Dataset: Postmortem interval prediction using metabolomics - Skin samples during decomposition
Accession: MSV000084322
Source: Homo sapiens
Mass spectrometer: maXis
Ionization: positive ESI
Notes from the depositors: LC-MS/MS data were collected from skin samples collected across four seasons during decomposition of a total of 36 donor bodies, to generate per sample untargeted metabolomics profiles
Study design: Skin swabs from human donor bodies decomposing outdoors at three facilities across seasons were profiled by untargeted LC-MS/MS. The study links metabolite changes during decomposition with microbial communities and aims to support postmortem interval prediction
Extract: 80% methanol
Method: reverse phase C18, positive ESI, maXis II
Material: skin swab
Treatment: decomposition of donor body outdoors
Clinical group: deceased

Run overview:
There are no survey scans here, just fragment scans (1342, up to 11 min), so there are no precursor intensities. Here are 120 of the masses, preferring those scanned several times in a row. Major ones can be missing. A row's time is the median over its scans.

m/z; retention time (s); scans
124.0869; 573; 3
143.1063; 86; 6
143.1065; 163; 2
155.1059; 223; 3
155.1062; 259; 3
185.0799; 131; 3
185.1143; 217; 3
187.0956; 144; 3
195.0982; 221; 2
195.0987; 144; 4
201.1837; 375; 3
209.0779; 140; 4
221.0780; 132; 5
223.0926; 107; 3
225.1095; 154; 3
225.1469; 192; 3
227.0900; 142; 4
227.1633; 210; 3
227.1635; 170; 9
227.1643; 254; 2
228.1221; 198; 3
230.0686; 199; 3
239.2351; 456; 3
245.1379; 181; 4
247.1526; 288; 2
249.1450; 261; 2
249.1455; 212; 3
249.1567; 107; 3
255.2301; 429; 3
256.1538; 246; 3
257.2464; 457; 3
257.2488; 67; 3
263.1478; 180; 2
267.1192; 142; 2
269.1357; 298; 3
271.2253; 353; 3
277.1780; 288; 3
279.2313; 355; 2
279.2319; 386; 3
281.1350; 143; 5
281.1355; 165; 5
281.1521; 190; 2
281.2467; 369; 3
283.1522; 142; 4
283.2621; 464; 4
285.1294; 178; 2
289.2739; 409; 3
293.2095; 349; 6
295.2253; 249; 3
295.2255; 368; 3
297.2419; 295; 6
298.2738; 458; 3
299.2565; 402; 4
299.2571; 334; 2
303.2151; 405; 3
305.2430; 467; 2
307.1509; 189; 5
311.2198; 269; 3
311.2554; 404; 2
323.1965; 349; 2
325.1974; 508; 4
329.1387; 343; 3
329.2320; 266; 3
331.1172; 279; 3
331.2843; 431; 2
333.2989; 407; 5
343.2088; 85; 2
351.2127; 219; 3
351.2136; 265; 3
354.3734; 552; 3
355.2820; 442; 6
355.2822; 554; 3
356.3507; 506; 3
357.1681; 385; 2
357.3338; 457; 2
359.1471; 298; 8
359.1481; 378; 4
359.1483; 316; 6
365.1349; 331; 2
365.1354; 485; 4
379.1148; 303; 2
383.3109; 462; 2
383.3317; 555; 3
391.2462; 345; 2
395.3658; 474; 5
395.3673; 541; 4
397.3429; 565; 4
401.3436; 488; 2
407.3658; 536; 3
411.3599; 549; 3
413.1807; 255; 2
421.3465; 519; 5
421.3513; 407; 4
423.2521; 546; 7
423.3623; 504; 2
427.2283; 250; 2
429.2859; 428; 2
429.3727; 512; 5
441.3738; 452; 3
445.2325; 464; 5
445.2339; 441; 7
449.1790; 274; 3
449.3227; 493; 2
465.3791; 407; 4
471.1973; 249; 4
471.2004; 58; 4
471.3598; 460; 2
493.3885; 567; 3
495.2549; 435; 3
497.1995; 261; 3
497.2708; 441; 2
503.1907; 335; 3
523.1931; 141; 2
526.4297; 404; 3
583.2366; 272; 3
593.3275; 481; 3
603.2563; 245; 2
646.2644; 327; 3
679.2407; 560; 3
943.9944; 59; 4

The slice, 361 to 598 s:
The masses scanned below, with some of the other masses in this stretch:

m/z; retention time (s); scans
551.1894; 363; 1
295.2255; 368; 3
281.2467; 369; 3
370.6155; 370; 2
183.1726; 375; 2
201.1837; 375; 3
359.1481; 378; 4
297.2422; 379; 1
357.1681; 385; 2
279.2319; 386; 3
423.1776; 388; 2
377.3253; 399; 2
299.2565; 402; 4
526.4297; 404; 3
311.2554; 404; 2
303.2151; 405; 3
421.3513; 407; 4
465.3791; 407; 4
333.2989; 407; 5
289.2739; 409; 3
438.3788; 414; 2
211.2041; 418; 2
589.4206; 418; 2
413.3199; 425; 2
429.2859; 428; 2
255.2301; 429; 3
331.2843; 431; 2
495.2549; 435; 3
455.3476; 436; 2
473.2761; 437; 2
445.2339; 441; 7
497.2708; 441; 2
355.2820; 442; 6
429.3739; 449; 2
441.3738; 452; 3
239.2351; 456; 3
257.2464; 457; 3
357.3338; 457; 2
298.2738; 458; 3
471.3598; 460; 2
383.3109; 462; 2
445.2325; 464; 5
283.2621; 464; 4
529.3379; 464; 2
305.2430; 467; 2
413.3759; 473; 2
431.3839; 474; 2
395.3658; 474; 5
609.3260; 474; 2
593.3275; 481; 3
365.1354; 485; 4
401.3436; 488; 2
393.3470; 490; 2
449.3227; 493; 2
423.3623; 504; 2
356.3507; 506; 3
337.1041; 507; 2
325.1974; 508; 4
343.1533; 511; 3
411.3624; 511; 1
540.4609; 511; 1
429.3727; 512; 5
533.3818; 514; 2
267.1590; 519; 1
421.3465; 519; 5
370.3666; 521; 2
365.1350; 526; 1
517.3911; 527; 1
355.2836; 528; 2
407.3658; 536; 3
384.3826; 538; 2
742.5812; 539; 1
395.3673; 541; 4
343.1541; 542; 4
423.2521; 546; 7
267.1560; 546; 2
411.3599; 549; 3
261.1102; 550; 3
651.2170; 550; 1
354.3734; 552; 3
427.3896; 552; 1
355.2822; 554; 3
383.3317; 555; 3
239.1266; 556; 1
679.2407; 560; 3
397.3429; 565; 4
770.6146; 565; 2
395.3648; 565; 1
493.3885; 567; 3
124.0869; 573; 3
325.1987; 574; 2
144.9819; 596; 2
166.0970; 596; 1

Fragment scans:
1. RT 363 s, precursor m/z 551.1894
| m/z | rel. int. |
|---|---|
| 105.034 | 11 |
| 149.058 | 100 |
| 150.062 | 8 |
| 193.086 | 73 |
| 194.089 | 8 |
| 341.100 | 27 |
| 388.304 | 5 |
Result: C30H31O10+; most likely C30H30O10 as [M+H]+. No structure assigned. Class: Benzene and substituted derivatives.
Candidates for C30H30O10 [M+H]+, with the chance of each:
  O=C(OCCOCCOC(=O)c1ccccc1C(=O)OCCOCCOC(=O)c1ccccc1)c1ccccc1 (in silico): 0.22
  other: 0.78
Annotated peaks:
  105.034 = C7H5O+
  149.058 = C9H9O2+
  193.086 = C11H13O3+
  341.100 = C19H17O6+

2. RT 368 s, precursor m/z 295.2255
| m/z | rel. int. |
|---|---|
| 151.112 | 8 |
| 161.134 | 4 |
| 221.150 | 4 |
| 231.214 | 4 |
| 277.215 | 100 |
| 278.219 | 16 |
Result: C18H31O3+; most likely C18H30O3 as [M+H]+. No structure assigned.
Annotated peaks:
  151.112 = C10H15O+ (loss of C8H16O2)
  161.134 = C12H17+ (loss of C6H14O3)
  277.215 = C18H29O2+ (loss of H2O)

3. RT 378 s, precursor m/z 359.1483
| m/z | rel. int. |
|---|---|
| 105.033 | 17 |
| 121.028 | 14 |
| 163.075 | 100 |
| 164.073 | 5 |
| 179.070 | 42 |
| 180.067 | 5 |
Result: C20H23O6+; most likely C20H22O6 as [M+H]+. No structure assigned. Class: Benzene and substituted derivatives.
Annotated peaks:
  105.033 = C7H5O+
  121.028 = C7H5O2+
  163.075 = C10H11O2+ (loss of C10H12O4)
  179.070 = C10H11O3+ (loss of C10H12O3)

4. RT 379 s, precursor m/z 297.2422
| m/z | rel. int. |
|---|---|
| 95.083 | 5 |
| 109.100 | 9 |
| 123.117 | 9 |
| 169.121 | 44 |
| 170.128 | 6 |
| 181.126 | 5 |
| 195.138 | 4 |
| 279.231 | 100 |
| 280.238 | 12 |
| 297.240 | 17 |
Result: Ion formula C18H33O3+; adduct and structure open.
Annotated peaks:
  109.100 = C8H13+ (loss of C10H20O3)
  123.117 = C9H15+ (loss of C9H18O3)
  169.121 = C10H17O2+ (loss of C8H16O)
  195.138 = C12H19O2+ (loss of C6H14O)
  279.231 = C18H31O2+ (loss of H2O)
  297.240 = C18H33O3+ precursor

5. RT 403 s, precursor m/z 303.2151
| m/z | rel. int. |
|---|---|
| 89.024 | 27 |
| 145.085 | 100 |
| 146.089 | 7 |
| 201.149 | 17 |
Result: C16H31O5+; most likely C16H30O5 as [M+H]+. No structure assigned. Class: Fatty Acyls.
Candidates for C16H30O5 [M+H]+, with the chance of each:
  dibutyl 2-butoxybutanedioate, CCCCOC(=O)CC(OCCCC)C(=O)OCCCC: 0.50
  bis(2-methylpropyl) 2-(2-methylpropoxy)butanedioate, CC(C)COC(=O)CC(OCC(C)C)C(=O)OCC(C)C: 0.15
  other: 0.35
Annotated peaks:
  89.024 = C3H5O3+
  145.085 = C7H13O3+ (loss of C9H18O2)
  201.149 = C11H21O3+ (loss of C5H10O2)

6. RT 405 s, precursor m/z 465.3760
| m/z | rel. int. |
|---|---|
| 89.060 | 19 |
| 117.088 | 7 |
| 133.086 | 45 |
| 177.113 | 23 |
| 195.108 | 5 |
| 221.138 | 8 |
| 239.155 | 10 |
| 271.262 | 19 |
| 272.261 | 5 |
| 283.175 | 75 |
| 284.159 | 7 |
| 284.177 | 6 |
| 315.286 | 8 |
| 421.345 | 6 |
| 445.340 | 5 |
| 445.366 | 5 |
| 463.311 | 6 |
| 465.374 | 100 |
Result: C25H53O7+; most likely C25H52O7 as [M+H]+. No structure assigned.
Candidates for C25H52O7 [M+H]+, with the chance of each:
  CCCCCCCCCCCCCOCCOCCOCCOCCOCCOCCO: 0.34
  CC(C)CCCCCCCCCCOCCOCCOCCOCCOCCOCCO: 0.13
  other: 0.53
Annotated peaks:
  271.262 = C17H35O2+ (loss of C8H18O5)
  283.175 = C12H27O7+ (loss of C13H26)
  465.374 = C25H53O7+ precursor

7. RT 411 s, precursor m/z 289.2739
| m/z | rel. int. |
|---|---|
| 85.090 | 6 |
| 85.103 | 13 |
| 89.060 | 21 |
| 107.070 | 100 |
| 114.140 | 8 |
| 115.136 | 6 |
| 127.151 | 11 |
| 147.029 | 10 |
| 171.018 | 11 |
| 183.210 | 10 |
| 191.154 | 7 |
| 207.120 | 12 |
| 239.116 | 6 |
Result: C17H37O3+; most likely C17H36O3 as [M+H]+. No structure assigned.
Candidates for C17H36O3 [M+H]+, with the chance of each:
  2-(2-tridecoxyethoxy)ethanol, CCCCCCCCCCCCCOCCOCCO: 0.39
  2-[2-(11-methyldodecoxy)ethoxy]ethanol, CC(C)CCCCCCCCCCOCCOCCO: 0.04
  other: 0.57
Annotated peaks:
  85.103 = C6H13+
  107.070 = C4H11O3+ (loss of C13H26)
  183.210 = C13H27+ (loss of C4H10O3)

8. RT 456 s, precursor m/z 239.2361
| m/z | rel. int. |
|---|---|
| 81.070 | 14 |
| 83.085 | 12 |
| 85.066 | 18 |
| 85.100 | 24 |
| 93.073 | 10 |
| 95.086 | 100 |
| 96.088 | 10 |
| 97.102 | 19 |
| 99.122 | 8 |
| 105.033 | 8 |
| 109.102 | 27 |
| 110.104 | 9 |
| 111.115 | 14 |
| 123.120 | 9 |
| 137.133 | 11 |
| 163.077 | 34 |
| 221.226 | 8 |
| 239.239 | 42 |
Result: Ion formula C16H31O+; adduct and structure open. Class: Fatty Acyls.
Annotated peaks:
  81.070 = C6H9+ (loss of C10H22O)
  83.085 = C6H11+ (loss of C10H20O)
  85.066 = C5H9O+ (loss of C11H22)
  85.100 = C6H13+ (loss of C10H18O)
  95.086 = C7H11+ (loss of C9H20O)
  97.102 = C7H13+ (loss of C9H18O)
  109.102 = C8H13+ (loss of C8H18O)
  111.115 = C8H15+ (loss of C8H16O)
  137.133 = C10H17+ (loss of C6H14O)
  221.226 = C16H29+ (loss of H2O)
  239.239 = C16H31O+ precursor

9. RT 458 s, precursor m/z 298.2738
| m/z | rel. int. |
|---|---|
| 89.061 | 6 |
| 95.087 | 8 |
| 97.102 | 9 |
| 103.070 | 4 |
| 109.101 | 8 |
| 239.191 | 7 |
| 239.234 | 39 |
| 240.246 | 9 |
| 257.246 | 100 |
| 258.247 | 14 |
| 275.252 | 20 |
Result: Ion formula C18H36NO2+; adduct and structure open.
Annotated peaks:
  95.087 = C7H11+
  97.102 = C7H13+
  109.101 = C8H13+ (loss of C10H23NO2)
  257.246 = C16H33O2+ (loss of C2H3N)

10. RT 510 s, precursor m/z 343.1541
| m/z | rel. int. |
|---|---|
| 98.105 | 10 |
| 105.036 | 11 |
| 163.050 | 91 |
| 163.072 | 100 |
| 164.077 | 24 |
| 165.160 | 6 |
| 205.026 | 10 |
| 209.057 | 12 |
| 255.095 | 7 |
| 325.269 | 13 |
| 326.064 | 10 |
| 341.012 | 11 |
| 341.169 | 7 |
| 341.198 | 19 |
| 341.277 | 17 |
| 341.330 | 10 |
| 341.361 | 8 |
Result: Ion formula C20H23O5+; adduct and structure open. A better scan would help confirm this. Much of the strong signal is not assigned to this ion.

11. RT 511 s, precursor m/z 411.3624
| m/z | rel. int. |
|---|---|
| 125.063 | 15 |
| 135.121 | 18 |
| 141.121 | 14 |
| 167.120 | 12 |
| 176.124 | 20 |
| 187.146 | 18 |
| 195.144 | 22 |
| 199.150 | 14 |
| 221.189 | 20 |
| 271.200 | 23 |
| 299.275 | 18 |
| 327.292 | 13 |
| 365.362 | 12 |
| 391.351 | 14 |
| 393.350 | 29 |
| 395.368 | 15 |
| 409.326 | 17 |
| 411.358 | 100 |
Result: Best ion formula, uncertain: C29H47O+. Much of the strong signal is not assigned to this ion.

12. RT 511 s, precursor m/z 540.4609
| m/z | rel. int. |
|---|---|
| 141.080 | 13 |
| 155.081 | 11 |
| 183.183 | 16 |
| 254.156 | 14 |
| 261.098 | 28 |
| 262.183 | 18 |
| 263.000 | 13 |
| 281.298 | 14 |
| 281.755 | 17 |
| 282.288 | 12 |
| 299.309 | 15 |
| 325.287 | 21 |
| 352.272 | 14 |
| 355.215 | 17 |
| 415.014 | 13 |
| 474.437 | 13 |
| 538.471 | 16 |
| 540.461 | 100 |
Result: Best ion formula, uncertain: C32H62NO5+. This ion alone may not settle the call.

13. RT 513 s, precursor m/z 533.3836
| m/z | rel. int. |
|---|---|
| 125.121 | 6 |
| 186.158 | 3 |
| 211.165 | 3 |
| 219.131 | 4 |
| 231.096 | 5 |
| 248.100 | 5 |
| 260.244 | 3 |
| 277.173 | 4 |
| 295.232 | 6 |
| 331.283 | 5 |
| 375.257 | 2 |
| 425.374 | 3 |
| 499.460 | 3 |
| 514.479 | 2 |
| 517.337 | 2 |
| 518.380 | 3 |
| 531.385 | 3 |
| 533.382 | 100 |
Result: Best ion formula, uncertain: C30H54NaO6+. This ion alone may not settle the call.

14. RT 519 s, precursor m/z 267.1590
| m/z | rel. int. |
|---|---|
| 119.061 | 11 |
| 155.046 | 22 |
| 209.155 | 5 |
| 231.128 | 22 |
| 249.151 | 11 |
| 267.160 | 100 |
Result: Best ion formula, uncertain: C15H23O4+. A better scan would help confirm this.

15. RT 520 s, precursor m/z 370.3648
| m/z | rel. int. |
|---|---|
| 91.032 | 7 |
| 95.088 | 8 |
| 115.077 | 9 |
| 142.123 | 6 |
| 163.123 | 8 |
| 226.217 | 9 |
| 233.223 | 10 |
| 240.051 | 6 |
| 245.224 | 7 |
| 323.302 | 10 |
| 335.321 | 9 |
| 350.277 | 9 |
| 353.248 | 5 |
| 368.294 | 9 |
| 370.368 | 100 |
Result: Best ion formula, uncertain: C23H48NO2+. A better scan would help confirm this.

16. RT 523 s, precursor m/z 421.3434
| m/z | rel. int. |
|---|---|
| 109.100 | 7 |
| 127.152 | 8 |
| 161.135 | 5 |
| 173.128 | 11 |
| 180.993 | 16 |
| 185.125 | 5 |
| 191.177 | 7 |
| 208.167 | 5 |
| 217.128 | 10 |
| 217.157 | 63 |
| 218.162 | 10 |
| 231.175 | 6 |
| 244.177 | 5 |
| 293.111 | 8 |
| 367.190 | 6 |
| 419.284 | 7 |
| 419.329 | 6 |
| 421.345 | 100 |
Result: Best ion formula, uncertain: C30H45O+. A better scan would help confirm this.

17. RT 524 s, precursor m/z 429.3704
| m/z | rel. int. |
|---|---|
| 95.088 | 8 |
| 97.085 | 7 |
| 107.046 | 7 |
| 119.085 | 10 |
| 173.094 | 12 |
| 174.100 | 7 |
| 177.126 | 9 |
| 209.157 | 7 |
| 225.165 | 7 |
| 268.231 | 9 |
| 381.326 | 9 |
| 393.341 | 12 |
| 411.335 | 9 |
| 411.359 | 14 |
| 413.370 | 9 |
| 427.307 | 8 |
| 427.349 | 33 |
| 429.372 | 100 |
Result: Best ion formula, uncertain: C29H49O2+. A better scan would help confirm this.

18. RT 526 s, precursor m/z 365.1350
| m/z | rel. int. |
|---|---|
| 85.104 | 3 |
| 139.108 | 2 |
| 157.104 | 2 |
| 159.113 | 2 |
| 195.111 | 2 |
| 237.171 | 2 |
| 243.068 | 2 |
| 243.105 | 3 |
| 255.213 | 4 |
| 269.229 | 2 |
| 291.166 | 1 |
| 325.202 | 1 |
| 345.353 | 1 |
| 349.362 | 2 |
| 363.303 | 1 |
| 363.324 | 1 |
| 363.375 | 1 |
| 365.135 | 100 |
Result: Ion formula C20H22NaO5+; adduct and structure open. This ion alone may not settle the call.

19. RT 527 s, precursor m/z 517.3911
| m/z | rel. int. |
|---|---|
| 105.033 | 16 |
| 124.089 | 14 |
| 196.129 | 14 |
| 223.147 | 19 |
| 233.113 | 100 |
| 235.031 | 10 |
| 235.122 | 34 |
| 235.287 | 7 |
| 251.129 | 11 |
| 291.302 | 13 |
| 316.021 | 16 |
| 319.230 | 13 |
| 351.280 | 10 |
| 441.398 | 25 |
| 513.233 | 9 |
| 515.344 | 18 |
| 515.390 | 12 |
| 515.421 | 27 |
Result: C30H54NaO5+; most likely C30H54O5 as [M+Na]+. No structure assigned. A better scan would help confirm this.
Annotated peaks:
  233.113 = C12H18NaO3+
  251.129 = C14H19O4+
  319.230 = C20H31O3+
  441.398 = C27H53O4+ (loss of C3HNaO)

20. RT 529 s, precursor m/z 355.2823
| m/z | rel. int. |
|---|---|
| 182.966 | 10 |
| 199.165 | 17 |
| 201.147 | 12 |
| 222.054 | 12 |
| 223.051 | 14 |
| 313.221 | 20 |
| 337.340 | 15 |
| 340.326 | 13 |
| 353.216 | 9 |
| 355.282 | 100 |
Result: Best ion formula, uncertain: C21H39O4+. A better scan would help confirm this.

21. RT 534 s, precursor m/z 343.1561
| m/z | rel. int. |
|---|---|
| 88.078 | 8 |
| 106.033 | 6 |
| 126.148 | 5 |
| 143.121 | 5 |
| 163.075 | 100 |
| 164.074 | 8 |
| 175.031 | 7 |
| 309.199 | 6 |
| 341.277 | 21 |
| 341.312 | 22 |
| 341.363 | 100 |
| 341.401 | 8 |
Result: Ion formula C20H23O5+; adduct and structure open. A better scan would help confirm this. Much of the strong signal is not assigned to this ion.

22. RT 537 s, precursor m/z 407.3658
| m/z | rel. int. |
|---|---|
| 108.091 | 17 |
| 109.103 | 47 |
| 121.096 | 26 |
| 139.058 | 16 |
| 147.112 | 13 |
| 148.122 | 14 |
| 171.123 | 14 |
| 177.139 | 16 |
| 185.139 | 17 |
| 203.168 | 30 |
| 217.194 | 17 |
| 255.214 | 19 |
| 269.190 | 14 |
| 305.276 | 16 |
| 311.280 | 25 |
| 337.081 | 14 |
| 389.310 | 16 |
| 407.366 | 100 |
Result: Best ion formula, uncertain: C30H47+. A better scan would help confirm this. Much of the strong signal is not assigned to this ion.

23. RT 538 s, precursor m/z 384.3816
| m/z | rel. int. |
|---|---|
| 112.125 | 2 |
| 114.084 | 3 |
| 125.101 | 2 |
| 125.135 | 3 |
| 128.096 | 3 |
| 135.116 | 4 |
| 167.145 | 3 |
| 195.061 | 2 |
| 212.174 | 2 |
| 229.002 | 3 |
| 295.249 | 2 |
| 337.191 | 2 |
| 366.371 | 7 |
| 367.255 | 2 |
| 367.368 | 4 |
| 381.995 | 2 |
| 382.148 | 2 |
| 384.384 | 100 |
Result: Best ion formula, uncertain: C24H50NO2+.

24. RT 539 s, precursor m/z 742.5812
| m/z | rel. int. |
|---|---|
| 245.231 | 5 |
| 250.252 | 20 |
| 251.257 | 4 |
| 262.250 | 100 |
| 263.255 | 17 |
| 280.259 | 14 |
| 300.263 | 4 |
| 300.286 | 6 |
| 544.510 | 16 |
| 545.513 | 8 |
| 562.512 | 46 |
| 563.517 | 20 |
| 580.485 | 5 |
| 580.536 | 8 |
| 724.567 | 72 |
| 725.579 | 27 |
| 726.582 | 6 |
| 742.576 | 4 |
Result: C42H80NO9+; most likely C42H79NO9 as [M+H]+. No structure assigned.
Annotated peaks:
  250.252 = C17H32N+
  262.250 = C18H32N+
  544.510 = C36H66NO2+ (loss of C6H14O7)
  580.536 = C36H70NO4+ (loss of C6H10O5)
  724.567 = C42H78NO8+ (loss of H2O)
  742.576 = C42H80NO9+ precursor

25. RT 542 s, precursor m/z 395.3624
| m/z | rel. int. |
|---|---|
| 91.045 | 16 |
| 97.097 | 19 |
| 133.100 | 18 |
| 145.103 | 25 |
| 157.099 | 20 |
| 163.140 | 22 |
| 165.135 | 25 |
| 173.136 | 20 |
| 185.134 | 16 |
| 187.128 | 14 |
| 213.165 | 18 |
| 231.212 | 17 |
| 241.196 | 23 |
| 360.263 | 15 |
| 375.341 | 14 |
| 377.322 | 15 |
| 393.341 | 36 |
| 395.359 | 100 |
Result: No confident match or formula.

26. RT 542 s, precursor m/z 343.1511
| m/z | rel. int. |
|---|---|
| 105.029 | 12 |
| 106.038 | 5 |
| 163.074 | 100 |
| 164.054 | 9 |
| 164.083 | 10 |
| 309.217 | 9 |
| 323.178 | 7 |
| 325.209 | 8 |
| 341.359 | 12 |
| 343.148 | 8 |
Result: Tentatively Di(propylene glycol) dibenzoate, CC(COCC(C)OC(=O)c1ccccc1)OC(=O)c1ccccc1 or a related isomer (C20H22O5, [M+H]+). A better scan would help confirm this.
Candidates for C20H22O5 [M+H]+, with the chance of each:
  Di(propylene glycol) dibenzoate, CC(COCC(C)OC(=O)c1ccccc1)OC(=O)c1ccccc1: 0.46
  2-(2-benzoyloxypropoxy)propyl benzoate, CC(COC(=O)c1ccccc1)OCC(C)OC(=O)c1ccccc1: 0.09
  3-(3-benzoyloxypropoxy)propyl benzoate, O=C(OCCCOCCCOC(=O)c1ccccc1)c1ccccc1: 0.08
  3-(2-benzoyloxypropoxy)propyl benzoate, CC(COCCCOC(=O)c1ccccc1)OC(=O)c1ccccc1: 0.04
  other: 0.33
Annotated peaks:
  163.074 = C10H11O2+ (loss of C10H12O3)

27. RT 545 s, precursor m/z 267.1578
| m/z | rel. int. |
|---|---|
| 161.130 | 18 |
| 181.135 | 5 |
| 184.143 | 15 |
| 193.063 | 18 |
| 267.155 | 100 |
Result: Best ion formula, uncertain: C13H24NaO4+. A better scan would help confirm this.

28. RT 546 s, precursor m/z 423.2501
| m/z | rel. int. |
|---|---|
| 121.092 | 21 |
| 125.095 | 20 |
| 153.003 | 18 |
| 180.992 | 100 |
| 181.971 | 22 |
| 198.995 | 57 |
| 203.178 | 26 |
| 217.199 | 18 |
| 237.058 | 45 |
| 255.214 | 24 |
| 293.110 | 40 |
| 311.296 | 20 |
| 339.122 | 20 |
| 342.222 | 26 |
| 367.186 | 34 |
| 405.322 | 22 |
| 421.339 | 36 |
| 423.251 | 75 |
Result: Best ion formula, uncertain: C20H40O7P+. Much of the strong signal is not assigned to this ion.

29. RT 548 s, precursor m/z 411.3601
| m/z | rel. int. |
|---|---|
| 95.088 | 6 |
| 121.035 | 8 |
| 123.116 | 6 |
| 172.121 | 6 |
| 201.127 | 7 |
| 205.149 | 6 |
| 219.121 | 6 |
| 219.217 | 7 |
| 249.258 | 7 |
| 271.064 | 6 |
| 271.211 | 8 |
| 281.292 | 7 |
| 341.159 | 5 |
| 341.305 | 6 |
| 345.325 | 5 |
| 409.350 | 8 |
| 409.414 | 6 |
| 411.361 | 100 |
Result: Best ion formula, uncertain: C29H47O+. A better scan would help confirm this.

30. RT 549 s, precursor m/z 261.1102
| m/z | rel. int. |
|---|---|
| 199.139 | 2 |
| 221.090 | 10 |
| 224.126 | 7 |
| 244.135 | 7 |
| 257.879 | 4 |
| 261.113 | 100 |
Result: Ion formula C13H18NaO4+; adduct and structure open. This ion alone may not settle the call.

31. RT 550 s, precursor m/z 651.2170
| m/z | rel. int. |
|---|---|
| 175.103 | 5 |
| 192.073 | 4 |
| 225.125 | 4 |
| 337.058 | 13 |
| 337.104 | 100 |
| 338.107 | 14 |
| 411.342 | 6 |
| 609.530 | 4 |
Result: Ion formula C36H36NaO10+; adduct and structure open. A better scan would help confirm this.
Annotated peaks:
  225.125 = C14H18NaO+
  337.058 = C15H13O9+

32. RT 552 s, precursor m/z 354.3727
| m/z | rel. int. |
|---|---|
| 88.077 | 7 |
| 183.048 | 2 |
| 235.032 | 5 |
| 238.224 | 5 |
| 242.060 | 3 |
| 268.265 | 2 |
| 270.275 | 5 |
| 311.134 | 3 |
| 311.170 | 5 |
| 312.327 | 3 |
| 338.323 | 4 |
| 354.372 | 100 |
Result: Best ion formula, uncertain: C23H48NO+. A better scan would help confirm this.

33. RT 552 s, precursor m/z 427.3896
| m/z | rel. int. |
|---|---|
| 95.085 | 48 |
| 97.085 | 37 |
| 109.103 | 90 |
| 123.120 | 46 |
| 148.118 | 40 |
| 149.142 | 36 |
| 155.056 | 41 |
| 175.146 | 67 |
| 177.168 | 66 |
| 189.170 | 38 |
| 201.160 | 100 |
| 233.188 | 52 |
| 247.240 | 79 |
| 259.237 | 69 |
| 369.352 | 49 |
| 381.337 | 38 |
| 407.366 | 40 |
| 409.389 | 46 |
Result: Candidate ion formulas, none certain: C25H51N2O3+, score 0.30. Low-mass fragments fit 109.103 C8H13+.

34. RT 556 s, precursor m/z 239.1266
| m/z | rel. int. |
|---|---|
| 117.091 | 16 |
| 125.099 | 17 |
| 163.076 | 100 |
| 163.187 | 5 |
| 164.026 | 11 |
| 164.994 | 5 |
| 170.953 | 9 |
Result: C13H19O4+; most likely C13H18O4 as [M+H]+. No structure assigned. A better scan would help confirm this.
Annotated peaks:
  117.091 = C6H13O2+ (loss of C7H6O2)
  163.076 = C10H11O2+ (loss of C3H8O2)

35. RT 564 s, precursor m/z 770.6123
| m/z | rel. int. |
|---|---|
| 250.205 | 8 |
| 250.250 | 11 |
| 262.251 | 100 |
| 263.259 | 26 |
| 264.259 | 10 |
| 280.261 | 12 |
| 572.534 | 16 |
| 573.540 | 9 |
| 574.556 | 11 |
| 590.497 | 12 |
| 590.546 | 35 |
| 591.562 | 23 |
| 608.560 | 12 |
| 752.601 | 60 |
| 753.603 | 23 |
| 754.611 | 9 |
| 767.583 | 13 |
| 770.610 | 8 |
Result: C44H84NO9+; most likely C44H83NO9 as [M+H]+. No structure assigned. Class: Sphingolipids.
Annotated peaks:
  250.250 = C17H32N+
  262.251 = C18H32N+
  280.261 = C18H34NO+
  574.556 = C38H72NO2+ (loss of C6H12O7)
  590.497 = C33H68NO7+ (loss of C11H16O2)
  590.546 = C38H72NO3+ (loss of C6H12O6)
  608.560 = C38H74NO4+ (loss of C6H10O5)
  752.601 = C44H82NO8+ (loss of H2O)
  770.610 = C44H84NO9+ precursor

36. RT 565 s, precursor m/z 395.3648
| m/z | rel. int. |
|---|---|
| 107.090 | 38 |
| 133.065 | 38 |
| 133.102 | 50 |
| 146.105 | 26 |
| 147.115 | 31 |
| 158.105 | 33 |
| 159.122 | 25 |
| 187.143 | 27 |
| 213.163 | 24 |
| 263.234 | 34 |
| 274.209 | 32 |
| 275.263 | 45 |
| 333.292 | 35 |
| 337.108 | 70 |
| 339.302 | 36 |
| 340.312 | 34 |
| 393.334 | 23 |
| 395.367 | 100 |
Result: Best ion formula, uncertain: C29H47+. A better scan would help confirm this. Much of the strong signal is not assigned to this ion.

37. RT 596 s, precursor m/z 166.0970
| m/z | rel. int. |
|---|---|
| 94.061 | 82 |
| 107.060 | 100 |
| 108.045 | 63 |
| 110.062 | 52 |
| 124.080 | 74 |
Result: C8H12N3O+; most likely C8H11N3O as [M+H]+. No structure assigned.
Candidates, with the chance of each:
  NCC1C=CC(c2cnc[nH]2)O1 as [M+H]+: 0.05
  2-methanehydrazonoyl-1,6-dimethylpyridin-1-ium-3-ol, Cc1ccc(O)c(C=NN)[n+]1C as [M]+: 0.04
  3-methyl-2,4-dihydro-1H-pyrido[3,4-d]pyrimidin-2-ol, CN1Cc2ccncc2NC1O as [M+H]+: 0.03
  other: 0.88
Annotated peaks:
  107.060 = C6H7N2+ (loss of C2H5NO)
  108.045 = C6H6NO+ (loss of C2H6N2)
  110.062 = C6H8NO+ (loss of C2H4N2)

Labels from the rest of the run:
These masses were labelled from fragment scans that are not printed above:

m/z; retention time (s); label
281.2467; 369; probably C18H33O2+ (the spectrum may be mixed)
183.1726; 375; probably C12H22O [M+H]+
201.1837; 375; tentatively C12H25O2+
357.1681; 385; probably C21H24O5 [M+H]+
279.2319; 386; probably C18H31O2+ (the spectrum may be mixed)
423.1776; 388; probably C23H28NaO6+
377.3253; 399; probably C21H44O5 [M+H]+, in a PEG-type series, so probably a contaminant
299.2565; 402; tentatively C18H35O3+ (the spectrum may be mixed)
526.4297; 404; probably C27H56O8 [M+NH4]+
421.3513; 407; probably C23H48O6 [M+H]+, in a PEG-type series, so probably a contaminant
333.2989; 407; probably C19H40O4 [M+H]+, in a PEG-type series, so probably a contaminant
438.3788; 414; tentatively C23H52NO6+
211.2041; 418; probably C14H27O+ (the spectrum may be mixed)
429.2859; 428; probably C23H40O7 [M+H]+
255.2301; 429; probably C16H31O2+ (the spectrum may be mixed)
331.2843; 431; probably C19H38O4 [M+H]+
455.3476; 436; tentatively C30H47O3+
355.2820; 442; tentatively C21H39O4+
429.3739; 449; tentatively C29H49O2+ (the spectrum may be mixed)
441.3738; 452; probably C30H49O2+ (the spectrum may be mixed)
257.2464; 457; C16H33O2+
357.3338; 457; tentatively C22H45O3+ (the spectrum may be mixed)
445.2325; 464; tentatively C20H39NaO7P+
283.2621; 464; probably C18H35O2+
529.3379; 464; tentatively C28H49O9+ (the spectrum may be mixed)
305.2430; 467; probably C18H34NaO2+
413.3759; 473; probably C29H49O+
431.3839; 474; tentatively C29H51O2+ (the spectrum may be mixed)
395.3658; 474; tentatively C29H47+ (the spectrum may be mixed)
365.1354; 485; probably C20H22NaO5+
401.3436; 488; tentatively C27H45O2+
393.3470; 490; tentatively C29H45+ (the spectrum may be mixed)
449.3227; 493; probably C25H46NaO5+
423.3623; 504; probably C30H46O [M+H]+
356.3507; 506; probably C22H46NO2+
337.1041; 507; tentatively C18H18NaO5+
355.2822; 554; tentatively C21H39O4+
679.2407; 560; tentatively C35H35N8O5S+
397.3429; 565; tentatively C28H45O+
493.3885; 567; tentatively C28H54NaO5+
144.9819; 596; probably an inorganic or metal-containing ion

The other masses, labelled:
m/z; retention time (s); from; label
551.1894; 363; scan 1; probably C30H30O10 [M+H]+
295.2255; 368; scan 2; probably C18H30O3 [M+H]+
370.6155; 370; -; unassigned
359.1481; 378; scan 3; probably C20H22O6 [M+H]+
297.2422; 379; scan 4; C18H33O3+
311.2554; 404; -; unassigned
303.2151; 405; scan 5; probably C16H30O5 [M+H]+
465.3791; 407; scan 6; probably C25H52O7 [M+H]+, in a PEG-type series, so probably a contaminant
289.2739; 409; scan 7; probably C17H36O3 [M+H]+, in a PEG-type series, so probably a contaminant
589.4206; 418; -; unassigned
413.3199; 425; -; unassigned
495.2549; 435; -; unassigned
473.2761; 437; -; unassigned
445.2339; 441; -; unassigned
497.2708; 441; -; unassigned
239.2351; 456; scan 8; C16H31O+
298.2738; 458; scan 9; C18H36NO2+
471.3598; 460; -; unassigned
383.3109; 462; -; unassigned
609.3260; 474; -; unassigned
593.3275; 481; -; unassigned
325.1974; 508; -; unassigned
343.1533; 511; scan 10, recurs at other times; probably C20H23O5+ (the spectrum may be mixed) (perhaps background, or a peak's tail)
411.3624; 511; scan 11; tentatively C29H47O+ (the spectrum may be mixed)
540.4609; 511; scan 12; tentatively C32H62NO5+
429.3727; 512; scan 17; tentatively C29H49O2+
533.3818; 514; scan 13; tentatively C30H54NaO6+
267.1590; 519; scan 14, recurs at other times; tentatively C15H23O4+ (perhaps background, or a peak's tail)
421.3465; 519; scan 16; tentatively C30H45O+
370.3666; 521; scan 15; tentatively C23H48NO2+
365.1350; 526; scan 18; probably C20H22NaO5+
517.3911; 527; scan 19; probably C30H54O5 [M+Na]+
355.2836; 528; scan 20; tentatively C21H39O4+
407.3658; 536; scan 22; tentatively C30H47+ (the spectrum may be mixed)
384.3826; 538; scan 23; tentatively C24H50NO2+
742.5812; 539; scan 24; probably C42H79NO9 [M+H]+
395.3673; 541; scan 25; unassigned
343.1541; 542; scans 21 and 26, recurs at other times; tentatively Di(propylene glycol) dibenzoate or an isomer, C20H22O5 [M+H]+, usually a lab contaminant (perhaps background, or a peak's tail)
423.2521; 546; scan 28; tentatively C20H40O7P+ (the spectrum may be mixed)
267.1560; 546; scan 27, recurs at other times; tentatively C13H24NaO4+ (perhaps background, or a peak's tail)
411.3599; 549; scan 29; tentatively C29H47O+
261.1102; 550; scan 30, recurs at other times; probably C13H18NaO4+ (perhaps background, or a peak's tail)
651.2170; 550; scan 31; probably C36H36NaO10+
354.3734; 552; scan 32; tentatively C23H48NO+
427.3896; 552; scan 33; unassigned
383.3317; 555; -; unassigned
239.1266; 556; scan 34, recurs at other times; probably C13H18O4 [M+H]+ (perhaps background, or a peak's tail)
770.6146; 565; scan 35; probably C44H83NO9 [M+H]+
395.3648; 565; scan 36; tentatively C29H47+ (the spectrum may be mixed)
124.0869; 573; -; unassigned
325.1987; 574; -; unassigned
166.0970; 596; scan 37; probably C8H11N3O [M+H]+